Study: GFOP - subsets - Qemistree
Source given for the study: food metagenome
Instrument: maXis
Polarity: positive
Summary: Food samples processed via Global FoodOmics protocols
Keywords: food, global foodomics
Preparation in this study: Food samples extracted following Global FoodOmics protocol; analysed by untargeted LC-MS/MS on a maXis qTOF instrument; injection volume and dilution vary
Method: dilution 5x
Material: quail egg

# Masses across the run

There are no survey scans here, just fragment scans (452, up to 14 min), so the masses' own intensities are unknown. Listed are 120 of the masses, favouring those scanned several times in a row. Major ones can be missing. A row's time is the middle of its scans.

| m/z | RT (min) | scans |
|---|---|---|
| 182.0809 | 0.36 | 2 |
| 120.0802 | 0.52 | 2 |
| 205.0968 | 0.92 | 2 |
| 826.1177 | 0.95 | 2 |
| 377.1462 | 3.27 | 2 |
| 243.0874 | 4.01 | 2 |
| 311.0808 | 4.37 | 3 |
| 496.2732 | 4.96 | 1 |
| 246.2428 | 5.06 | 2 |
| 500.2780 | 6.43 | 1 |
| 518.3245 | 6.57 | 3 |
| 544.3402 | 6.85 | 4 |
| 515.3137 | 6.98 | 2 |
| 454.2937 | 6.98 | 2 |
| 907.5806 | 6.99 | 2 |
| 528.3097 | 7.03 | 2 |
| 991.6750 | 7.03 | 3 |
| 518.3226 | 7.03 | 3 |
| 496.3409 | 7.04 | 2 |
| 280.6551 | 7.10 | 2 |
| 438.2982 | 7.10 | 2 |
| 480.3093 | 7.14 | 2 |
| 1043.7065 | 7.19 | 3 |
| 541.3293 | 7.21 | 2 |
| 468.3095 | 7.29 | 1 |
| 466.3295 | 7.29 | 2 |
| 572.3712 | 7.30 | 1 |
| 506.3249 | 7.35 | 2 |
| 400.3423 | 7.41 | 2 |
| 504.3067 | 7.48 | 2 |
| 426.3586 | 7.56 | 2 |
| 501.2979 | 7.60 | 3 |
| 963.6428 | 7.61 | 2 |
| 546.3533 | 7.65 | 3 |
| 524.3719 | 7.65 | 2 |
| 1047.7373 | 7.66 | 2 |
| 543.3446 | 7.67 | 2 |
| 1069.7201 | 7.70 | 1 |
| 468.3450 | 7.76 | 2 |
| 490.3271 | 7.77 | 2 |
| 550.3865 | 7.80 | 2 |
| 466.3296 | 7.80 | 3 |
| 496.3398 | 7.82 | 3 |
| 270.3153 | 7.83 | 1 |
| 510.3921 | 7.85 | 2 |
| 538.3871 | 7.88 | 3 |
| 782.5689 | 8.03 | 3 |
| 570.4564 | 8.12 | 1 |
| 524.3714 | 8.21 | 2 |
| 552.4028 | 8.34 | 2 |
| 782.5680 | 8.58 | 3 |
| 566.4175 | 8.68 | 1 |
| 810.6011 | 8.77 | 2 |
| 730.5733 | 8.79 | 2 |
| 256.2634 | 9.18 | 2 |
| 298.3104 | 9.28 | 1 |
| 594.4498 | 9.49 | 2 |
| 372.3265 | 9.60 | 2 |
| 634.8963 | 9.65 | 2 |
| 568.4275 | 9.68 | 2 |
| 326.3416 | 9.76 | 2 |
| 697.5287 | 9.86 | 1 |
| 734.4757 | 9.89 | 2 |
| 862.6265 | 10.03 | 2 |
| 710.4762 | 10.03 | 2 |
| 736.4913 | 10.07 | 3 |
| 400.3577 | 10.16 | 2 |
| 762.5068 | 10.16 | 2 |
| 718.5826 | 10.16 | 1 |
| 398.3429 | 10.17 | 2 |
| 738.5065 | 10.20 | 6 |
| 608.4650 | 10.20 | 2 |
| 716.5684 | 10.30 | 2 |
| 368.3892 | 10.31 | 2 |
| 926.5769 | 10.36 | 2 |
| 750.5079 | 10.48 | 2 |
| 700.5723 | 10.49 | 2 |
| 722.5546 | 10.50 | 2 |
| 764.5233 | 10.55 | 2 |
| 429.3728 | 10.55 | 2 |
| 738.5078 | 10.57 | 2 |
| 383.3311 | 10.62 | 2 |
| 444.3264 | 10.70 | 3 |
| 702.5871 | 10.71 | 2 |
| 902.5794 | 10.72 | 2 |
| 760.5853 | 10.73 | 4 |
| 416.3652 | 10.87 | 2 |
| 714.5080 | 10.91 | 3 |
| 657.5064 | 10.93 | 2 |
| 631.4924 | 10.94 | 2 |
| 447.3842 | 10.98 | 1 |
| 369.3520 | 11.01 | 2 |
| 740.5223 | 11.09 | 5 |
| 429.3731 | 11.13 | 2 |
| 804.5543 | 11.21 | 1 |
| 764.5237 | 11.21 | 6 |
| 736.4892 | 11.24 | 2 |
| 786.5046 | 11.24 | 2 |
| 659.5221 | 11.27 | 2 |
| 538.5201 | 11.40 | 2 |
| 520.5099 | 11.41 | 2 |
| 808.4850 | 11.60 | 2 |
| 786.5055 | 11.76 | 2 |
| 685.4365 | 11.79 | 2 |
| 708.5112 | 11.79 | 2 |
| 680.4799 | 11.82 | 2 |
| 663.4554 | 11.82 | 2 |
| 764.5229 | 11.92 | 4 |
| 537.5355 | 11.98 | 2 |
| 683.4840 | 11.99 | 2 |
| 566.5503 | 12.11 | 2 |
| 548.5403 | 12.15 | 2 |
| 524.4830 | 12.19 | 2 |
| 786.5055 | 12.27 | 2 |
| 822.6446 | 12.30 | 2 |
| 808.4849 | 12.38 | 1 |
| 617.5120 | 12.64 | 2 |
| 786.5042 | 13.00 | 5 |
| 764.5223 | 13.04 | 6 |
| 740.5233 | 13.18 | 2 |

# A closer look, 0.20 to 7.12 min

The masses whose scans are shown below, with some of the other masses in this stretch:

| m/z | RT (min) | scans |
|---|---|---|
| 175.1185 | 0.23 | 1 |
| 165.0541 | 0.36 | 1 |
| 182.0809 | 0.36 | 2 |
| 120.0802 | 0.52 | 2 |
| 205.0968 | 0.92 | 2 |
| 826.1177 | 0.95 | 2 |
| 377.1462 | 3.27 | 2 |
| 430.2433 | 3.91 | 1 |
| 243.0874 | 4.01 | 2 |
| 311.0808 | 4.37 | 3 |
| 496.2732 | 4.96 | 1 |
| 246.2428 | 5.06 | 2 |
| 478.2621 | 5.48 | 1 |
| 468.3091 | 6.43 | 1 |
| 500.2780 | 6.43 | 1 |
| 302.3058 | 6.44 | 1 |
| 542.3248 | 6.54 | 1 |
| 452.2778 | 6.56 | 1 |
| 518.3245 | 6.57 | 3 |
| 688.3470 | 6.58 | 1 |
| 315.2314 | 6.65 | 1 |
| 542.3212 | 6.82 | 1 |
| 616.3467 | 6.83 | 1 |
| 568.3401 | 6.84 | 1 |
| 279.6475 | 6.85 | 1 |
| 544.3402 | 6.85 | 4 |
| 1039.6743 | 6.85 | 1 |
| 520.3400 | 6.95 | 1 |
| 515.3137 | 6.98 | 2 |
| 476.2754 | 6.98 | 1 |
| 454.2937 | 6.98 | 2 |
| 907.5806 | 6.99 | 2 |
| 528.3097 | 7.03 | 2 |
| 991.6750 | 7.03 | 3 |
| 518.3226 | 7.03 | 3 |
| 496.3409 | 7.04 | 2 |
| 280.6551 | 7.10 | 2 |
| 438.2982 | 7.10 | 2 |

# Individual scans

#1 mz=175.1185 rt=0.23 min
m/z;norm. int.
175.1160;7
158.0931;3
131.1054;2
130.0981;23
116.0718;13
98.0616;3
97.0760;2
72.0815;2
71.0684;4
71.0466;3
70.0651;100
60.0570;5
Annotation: Likely Arginine, NC(N)=NCCCC(N)C(=O)O (C6H14N4O2, [M+H]+). (p = 0.85). Likely class: Carboxylic acids and derivatives.
Peak formulas, by exact mass: 70.0651 = C4H8N+
Possible structures for C6H14N4O2 [M+H]+ (probability): Arginine, NC(N)=NCCCC(N)C(=O)O 0.85 | other 0.15

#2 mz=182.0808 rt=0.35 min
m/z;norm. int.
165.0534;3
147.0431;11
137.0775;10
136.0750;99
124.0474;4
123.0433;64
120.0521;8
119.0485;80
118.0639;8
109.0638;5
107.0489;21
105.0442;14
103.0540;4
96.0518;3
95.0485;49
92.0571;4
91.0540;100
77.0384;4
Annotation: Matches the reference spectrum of Tyrosine. Formula C9H11NO3, ion [M+H]+, structure NC(Cc1ccc(O)cc1)C(=O)O. Isomers are not excluded. (Carboxylic acids and derivatives).
Peak formulas, by exact mass: 77.0384 = C6H5+ phenyl | 91.0540 = C7H7+ benzyl/tropylium | 95.0485 = C6H7O+ from *c1ccc(O)cc1 | 103.0540 = C8H7+ loss of CH5NO3 | 107.0489 = C7H7O+ hydroxybenzyl | 109.0638 = C7H9O+ from *Cc1ccc(O)cc1 | 118.0639 = C8H8N+ loss of CH2O2 + H2O | 119.0485 = C8H7O+ loss of CH5NO2 | 123.0433 = C7H7O2+ loss of C2H5NO | 136.0750 = C8H10NO+ tyrosine immonium | 147.0431 = C9H7O2+ loss of H2O + NH3 | 165.0534 = C9H9O3+ loss of NH3

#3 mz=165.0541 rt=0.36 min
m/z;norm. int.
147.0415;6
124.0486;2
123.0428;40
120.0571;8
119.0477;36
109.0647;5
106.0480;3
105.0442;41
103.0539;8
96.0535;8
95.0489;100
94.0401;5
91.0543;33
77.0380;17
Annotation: Elutes with scan 2, and together they fit one molecule, C9H11NO3, as [M+H]+ there and [M+H-NH3]+ here. So this ion is probably C9H9O3+.
Peak formulas, by exact mass: 77.0380 = C6H5+ loss of C3H4O3 | 91.0543 = C7H7+ loss of C2H2O3 | 95.0489 = C6H7O+ loss of C3H2O2 | 103.0539 = C8H7+ loss of CH2O3 | 109.0647 = C7H9O+ loss of C2O2 | 123.0428 = C7H7O2+ loss of C2H2O

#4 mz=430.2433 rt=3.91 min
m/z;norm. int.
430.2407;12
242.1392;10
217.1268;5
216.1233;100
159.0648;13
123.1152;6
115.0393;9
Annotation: Likely COC(=O)CCC(=O)OCCN1C(C)(C)CC(OC(=O)CCC(=O)OC)CC1(C)C (C21H35NO8, [M+H]+). (p = 0.77). Likely class: Carboxylic acids and derivatives.
Peak formulas, by exact mass: 115.0393 = C5H7O3+ from *C(=O)CCC(=O)OC | 159.0648 = C7H11O4+ from *CCOC(=O)CCC(=O)OC | 216.1233 = C10H18NO4+ | 430.2407 = precursor
Possible structures for C21H35NO8 [M+H]+ (probability): COC(=O)CCC(=O)OCCN1C(C)(C)CC(OC(=O)CCC(=O)OC)CC1(C)C 0.77 | other 0.23

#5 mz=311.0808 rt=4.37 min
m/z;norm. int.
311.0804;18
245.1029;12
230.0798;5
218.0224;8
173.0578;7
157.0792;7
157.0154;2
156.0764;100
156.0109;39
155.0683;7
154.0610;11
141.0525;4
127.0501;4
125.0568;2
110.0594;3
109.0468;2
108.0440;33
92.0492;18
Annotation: Likely Sulfadimethoxine, COc1cc(NS(=O)(=O)c2ccc(N)cc2)nc(OC)n1 (C12H14N4O4S, [M+H]+). (p = 0.79). Likely class: Benzene and substituted derivatives.
Peak formulas, by exact mass: 92.0492 = C6H6N+ from *c1ccc(N)cc1 | 108.0440 = C6H6NO+ | 154.0610 = C6H8N3O2+ from *Nc1cc(OC)nc(OC)n1 | 156.0109 = C6H6NO2S+ from *S(=O)(=O)c1ccc(N)cc1 | 156.0764 = C6H10N3O2+ from *Nc1cc(OC)nc(OC)n1 | 218.0224 = C6H8N3O4S+ from *S(=O)(=O)Nc1cc(OC)nc(OC)n1 | 245.1029 = C12H13N4O2+ loss of H2O2S | 311.0804 = precursor
Possible structures for C12H14N4O4S [M+H]+ (probability): Sulfadimethoxine, COc1cc(NS(=O)(=O)c2ccc(N)cc2)nc(OC)n1 0.79 | sulphamoprine, COc1cc(OC)nc(NS(=O)(=O)c2ccc(N)cc2)n1 0.09 | Sulfadoxine, COc1ncnc(NS(=O)(=O)c2ccc(N)cc2)c1OC 0.05 | other 0.07

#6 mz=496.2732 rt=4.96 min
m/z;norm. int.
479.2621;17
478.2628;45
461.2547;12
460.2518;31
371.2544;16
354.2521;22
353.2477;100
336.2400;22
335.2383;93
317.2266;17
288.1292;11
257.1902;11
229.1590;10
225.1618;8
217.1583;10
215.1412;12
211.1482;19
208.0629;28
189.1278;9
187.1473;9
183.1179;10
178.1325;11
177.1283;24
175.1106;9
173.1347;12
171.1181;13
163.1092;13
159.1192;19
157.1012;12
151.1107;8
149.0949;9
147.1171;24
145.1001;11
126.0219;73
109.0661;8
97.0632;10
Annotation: Likely formula C26H41NO6S ([M+H]+, ion C26H42NO6S+). (p = 0.90). Likely class: Steroids and steroid derivatives.
Peak formulas, by exact mass: 126.0219 = C2H8NO3S+ | 145.1001 = C11H13+ | 147.1171 = C11H15+ | 149.0949 = C10H13O+ | 151.1107 = C10H15O+ | 157.1012 = C12H13+ | 159.1192 = C9H19S+ | 173.1347 = C10H21S+ | 175.1106 = C12H15O+ | 187.1473 = C14H19+ | 208.0629 = C7H14NO4S+ | 211.1482 = C16H19+ | 217.1583 = C15H21O+ | 229.1590 = C16H21O+ | 257.1902 = C18H25O+ | 317.2266 = C24H29+ | 335.2383 = C21H35OS+ | 353.2477 = C24H33O2+ | 460.2518 = C26H38NO4S+ loss of 2 H2O | 478.2628 = C26H40NO5S+ loss of H2O
Possible structures for C26H41NO6S [M+H]+ (probability): CC(CCC(=O)NCCS(=O)(=O)O)C1CCC2C3CCC4CC(=O)CCC4(C)C3=CC(O)C12C (in silico) 0.10 | CC(CCC(=O)NCCS(=O)(=O)O)C1CCC2C3C(=O)C=C4CC(O)CCC4(C)C3CCC12C (in silico) 0.04 | CC(CCC(=O)NCCS(=O)(=O)O)C1CCC2C3=C(C(=O)CC21C)C1(C)CCC(O)CC1CC3 (in silico) 0.04 | other 0.82

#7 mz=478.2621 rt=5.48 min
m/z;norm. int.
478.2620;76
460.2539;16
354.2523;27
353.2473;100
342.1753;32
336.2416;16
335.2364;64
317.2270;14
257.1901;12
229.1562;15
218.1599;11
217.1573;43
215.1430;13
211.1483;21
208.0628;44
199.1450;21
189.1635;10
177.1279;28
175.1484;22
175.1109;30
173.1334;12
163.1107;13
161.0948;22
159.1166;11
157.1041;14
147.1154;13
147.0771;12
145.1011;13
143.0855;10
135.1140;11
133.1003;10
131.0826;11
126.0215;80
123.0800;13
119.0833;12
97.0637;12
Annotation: Likely formula C26H39NO5S ([M+H]+, ion C26H40NO5S+). (p = 0.86). Likely class: Steroids and steroid derivatives.
Peak formulas, by exact mass: 97.0637 = C6H9O+ | 123.0800 = C8H11O+ | 126.0215 = C2H8NO3S+ | 133.1003 = C10H13+ | 143.0855 = C11H11+ | 145.1011 = C11H13+ | 147.1154 = C11H15+ | 157.1041 = C9H17S+ | 159.1166 = C12H15+ | 161.0948 = C11H13O+ | 163.1107 = C11H15O+ | 175.1109 = C12H15O+ | 175.1484 = C13H19+ | 189.1635 = C14H21+ | 208.0628 = C7H14NO4S+ | 211.1483 = C16H19+ | 215.1430 = C15H19O+ | 217.1573 = C15H21O+ | 257.1901 = C18H25O+ | 335.2364 = C24H31O+ | 353.2473 = C24H33O2+ | 478.2620 = precursor
Possible structures (probability): CC(CCC(=O)NCCS(=O)(=O)O)C1CCC2C3C=CC4=CC(=O)CCC4(C)C3CCC12C as [M+H]+ (in silico) 0.19 | CC(CCC(=O)NCCS(=O)(=O)O)C1CCC2C3C(O)CC4=CC(=O)CCC4(C)C3CCC12C as [M+H-H2O]+ 0.06 | other 0.75

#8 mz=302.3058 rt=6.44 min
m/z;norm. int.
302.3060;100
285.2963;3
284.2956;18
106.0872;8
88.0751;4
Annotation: Composition C18H40NO2+; not identified further. This scan alone may not settle the call.

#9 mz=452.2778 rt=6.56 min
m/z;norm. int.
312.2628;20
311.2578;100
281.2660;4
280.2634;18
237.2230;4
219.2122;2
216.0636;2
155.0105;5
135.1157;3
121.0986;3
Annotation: Lipid: LPE 16:1 (C21H42NO7P, [M+H]+). The chain is known only by its carbons and double bonds.
Peak formulas, by exact mass: 155.0105 = C3H8O5P+ | 280.2634 = C18H34NO+ | 311.2578 = C19H35O3+

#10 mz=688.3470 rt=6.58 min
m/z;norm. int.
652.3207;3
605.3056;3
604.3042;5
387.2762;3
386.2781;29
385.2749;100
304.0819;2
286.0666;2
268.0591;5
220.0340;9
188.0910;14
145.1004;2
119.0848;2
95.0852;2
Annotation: Tentative composition C33H55NO12P+.

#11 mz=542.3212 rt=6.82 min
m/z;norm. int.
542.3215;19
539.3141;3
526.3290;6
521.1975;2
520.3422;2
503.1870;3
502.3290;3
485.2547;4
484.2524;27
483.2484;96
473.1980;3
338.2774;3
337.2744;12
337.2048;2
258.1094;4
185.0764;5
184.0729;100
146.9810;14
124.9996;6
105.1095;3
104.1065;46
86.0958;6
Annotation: Composition C26H50NNaO7P+; not identified further. (p = 0.97). Likely class: Glycerophospholipids.
Peak formulas, by exact mass: 86.0958 = C5H12N+ | 104.1065 = C5H14NO+ | 146.9810 = C2H5NaO4P+ | 483.2484 = C23H41NaO7P+ loss of C3H9N | 542.3215 = precursor

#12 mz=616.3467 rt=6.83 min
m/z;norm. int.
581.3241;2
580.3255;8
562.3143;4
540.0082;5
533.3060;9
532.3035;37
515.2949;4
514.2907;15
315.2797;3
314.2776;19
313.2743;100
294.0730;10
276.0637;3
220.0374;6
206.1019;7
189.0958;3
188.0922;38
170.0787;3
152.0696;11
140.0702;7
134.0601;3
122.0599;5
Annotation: Likely formula C27H54NO12P ([M+H]+, ion C27H55NO12P+). (p = 0.92). Likely class: Glycerophospholipids.
Peak formulas, by exact mass: 122.0599 = C7H8NO+ | 140.0702 = C7H10NO2+ | 152.0696 = C8H10NO2+ | 206.1019 = C8H16NO5+ | 294.0730 = C10H17NO7P+ | 313.2743 = C19H37O3+ | 514.2907 = C26H45NO7P+ | 532.3035 = C26H47NO8P+ | 562.3143 = C27H49NO9P+ loss of 3 H2O | 580.3255 = C27H51NO10P+ loss of 2 H2O
Possible structures for C27H54NO12P [M+H]+ (probability): CCCCCCCCCCCCCCCC(=O)OCC(O)COP(=O)(O)OCCNCC1(O)OCC(O)C(O)C1O 0.41 | CCCCCCCCCCCCCCCC(=O)OC(CO)COP(=O)(O)OCCNCC1(O)OCC(O)C(O)C1O 0.13 | other 0.46

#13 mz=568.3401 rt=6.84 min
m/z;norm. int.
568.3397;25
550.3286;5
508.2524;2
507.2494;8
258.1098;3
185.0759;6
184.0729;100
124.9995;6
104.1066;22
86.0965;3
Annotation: [M+H]+ of LPC 22:6, C30H50NO7P (rule-based lipid annotation).
Peak formulas, by exact mass: 104.1066 = C5H14NO+ | 124.9995 = C2H6O4P+ | 184.0729 = C5H15NO4P+ | 550.3286 = C30H49NO6P+ loss of H2O | 568.3397 = precursor

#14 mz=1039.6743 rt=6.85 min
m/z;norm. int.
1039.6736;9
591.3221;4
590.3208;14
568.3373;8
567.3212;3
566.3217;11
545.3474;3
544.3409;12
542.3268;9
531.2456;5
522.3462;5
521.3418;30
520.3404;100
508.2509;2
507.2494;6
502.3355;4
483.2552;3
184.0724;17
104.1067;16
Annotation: Tentative composition C52H101N2O14P2+. Some main peaks are unassigned, so the spectrum may be mixed.

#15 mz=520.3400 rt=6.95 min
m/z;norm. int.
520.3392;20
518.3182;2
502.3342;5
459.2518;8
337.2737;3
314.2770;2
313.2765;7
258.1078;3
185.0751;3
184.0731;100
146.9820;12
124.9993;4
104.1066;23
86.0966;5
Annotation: A weak lead: LPC 18:2, C26H50NO7P, [M+H]+. (p = 0.54).
Peak formulas, by exact mass: 86.0966 = C5H12N+ | 104.1066 = C5H14NO+ | 124.9993 = C2H6O4P+ | 184.0731 = C5H15NO4P+ | 520.3392 = precursor

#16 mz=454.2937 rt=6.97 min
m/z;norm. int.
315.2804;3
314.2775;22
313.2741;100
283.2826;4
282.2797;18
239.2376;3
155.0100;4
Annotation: Lipid: LPE 16:0 (C21H44NO7P, [M+H]+).
Peak formulas, by exact mass: 313.2741 = C19H37O3+

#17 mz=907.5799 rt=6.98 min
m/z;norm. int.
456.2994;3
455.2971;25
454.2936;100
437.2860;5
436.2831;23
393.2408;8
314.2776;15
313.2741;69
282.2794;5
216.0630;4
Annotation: Elutes with scan 16, and the two masses fit one molecule, C21H44NO7P, as [M+H]+ there and [2M+H]+ here. So this ion is probably C42H89N2O14P2+.
Peak formulas, by exact mass: 216.0630 = C5H15NO6P+ | 282.2794 = C18H36NO+ | 436.2831 = C28H38NO3+

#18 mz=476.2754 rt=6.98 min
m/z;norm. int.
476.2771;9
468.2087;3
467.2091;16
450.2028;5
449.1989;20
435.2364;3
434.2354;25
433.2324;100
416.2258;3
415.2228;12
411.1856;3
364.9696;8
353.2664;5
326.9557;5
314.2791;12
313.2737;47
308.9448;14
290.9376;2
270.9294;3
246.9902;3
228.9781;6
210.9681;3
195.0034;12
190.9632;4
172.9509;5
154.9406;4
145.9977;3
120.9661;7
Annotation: Appears at about the same time as scan 16, and the two masses fit one molecule, C21H44NO7P, as [M+H]+ there and [M+Na]+ here. A weak lead: LPE 16:0, C21H44NO7P, [M+Na]+. (p = 0.59).
Peak formulas, by exact mass: 313.2737 = C19H37O3+ | 353.2664 = C19H38NaO4+ | 433.2324 = C19H39NaO7P+ loss of C2H5N | 476.2771 = precursor

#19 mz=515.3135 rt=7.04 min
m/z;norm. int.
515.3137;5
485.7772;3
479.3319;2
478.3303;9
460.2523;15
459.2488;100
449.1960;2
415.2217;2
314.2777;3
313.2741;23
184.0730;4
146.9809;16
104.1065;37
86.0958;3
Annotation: Losses from the precursor: C4H8 to 459.2488. By mass alone: 104.1065 C5H14NO+.

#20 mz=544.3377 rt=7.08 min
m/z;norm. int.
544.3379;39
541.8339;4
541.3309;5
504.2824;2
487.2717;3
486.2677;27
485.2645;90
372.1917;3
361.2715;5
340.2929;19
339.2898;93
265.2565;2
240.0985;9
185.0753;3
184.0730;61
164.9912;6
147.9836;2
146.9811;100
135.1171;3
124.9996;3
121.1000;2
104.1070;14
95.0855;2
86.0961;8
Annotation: Composition C26H52NNaO7P+; not identified further. (p = 1.00). Likely class: Glycerophospholipids.
Peak formulas, by exact mass: 86.0961 = C5H12N+ | 104.1070 = C5H14NO+ | 146.9811 = C2H5NaO4P+ | 164.9912 = C2H7NaO5P+ | 339.2898 = C21H39O3+ | 485.2645 = C23H43NaO7P+ loss of C3H9N | 544.3379 = precursor

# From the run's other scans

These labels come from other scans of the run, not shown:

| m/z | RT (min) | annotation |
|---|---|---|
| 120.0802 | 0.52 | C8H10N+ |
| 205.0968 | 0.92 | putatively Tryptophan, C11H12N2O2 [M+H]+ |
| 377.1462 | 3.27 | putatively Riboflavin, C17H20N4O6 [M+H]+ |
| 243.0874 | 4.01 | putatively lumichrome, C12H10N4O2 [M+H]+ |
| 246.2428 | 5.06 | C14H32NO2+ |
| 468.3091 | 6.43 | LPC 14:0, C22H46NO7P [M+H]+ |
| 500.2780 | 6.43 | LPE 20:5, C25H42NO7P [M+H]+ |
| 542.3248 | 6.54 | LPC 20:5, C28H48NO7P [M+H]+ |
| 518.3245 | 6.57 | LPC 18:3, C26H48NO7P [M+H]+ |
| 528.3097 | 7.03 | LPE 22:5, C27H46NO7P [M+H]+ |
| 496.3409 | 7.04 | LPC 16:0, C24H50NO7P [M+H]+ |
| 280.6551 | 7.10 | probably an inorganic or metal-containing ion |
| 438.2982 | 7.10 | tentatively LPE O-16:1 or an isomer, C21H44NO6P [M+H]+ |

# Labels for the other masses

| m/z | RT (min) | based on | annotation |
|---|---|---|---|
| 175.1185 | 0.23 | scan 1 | likely Arginine, C6H14N4O2 [M+H]+ |
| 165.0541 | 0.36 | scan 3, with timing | probably [M+H-NH3]+ of the molecule that gives 182.0809 (putatively Tyrosine) |
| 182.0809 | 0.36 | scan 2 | putatively Tyrosine, C9H11NO3 [M+H]+ |
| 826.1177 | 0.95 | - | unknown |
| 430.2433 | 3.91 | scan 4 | likely COC(=O)CCC(=O)OCCN1C(C)(C)CC(OC(=O)CCC(=O)OC)CC1(C)C, C21H35NO8 [M+H]+, usually a lab contaminant |
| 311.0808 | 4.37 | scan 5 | likely Sulfadimethoxine, C12H14N4O4S [M+H]+, often an added standard |
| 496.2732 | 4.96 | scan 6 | probably C26H41NO6S [M+H]+ |
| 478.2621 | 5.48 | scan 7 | probably C26H39NO5S [M+H]+ |
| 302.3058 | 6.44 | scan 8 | probably C18H40NO2+ |
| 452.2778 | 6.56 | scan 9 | LPE 16:1, C21H42NO7P [M+H]+ |
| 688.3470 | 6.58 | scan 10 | tentatively C33H55NO12P+ |
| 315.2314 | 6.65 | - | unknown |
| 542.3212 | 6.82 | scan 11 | C26H50NNaO7P+ |
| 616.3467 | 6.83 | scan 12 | probably C27H54NO12P [M+H]+ |
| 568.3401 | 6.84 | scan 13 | LPC 22:6, C30H50NO7P [M+H]+ |
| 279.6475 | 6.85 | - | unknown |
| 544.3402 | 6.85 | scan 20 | C26H52NNaO7P+ |
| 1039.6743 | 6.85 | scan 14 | tentatively C52H101N2O14P2+ (the spectrum may be mixed) |
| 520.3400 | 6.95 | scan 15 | tentatively LPC 18:2, C26H50NO7P [M+H]+ |
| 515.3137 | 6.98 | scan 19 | unknown |
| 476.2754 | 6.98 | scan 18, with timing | probably [M+Na]+ of the molecule that gives 454.2937 (LPE 16:0) |
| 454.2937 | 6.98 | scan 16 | LPE 16:0, C21H44NO7P [M+H]+ |
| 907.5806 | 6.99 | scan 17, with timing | probably [2M+H]+ of the molecule that gives 454.2937 (LPE 16:0) |
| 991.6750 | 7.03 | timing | probably [2M+H]+ of the molecule that gives 496.3409 (LPC 16:0) |
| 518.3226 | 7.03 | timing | probably [M+Na]+ of the molecule that gives 496.3409 (LPC 16:0) |

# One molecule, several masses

- At 0.36 min, 2 masses probably come from one molecule, putatively Tyrosine (C9H11NO3): 182.0809 [M+H]+ and 165.0541 [M+H-NH3]+.
- At 6.98 min, 3 masses probably come from one molecule, LPE 16:0 (C21H44NO7P): 454.2937 [M+H]+, 476.2754 [M+Na]+ and 907.5806 [2M+H]+.
- At 7.04 min, 3 masses probably come from one molecule, LPC 16:0 (C24H50NO7P): 496.3409 [M+H]+, 518.3226 [M+Na]+ and 991.6750 [2M+H]+.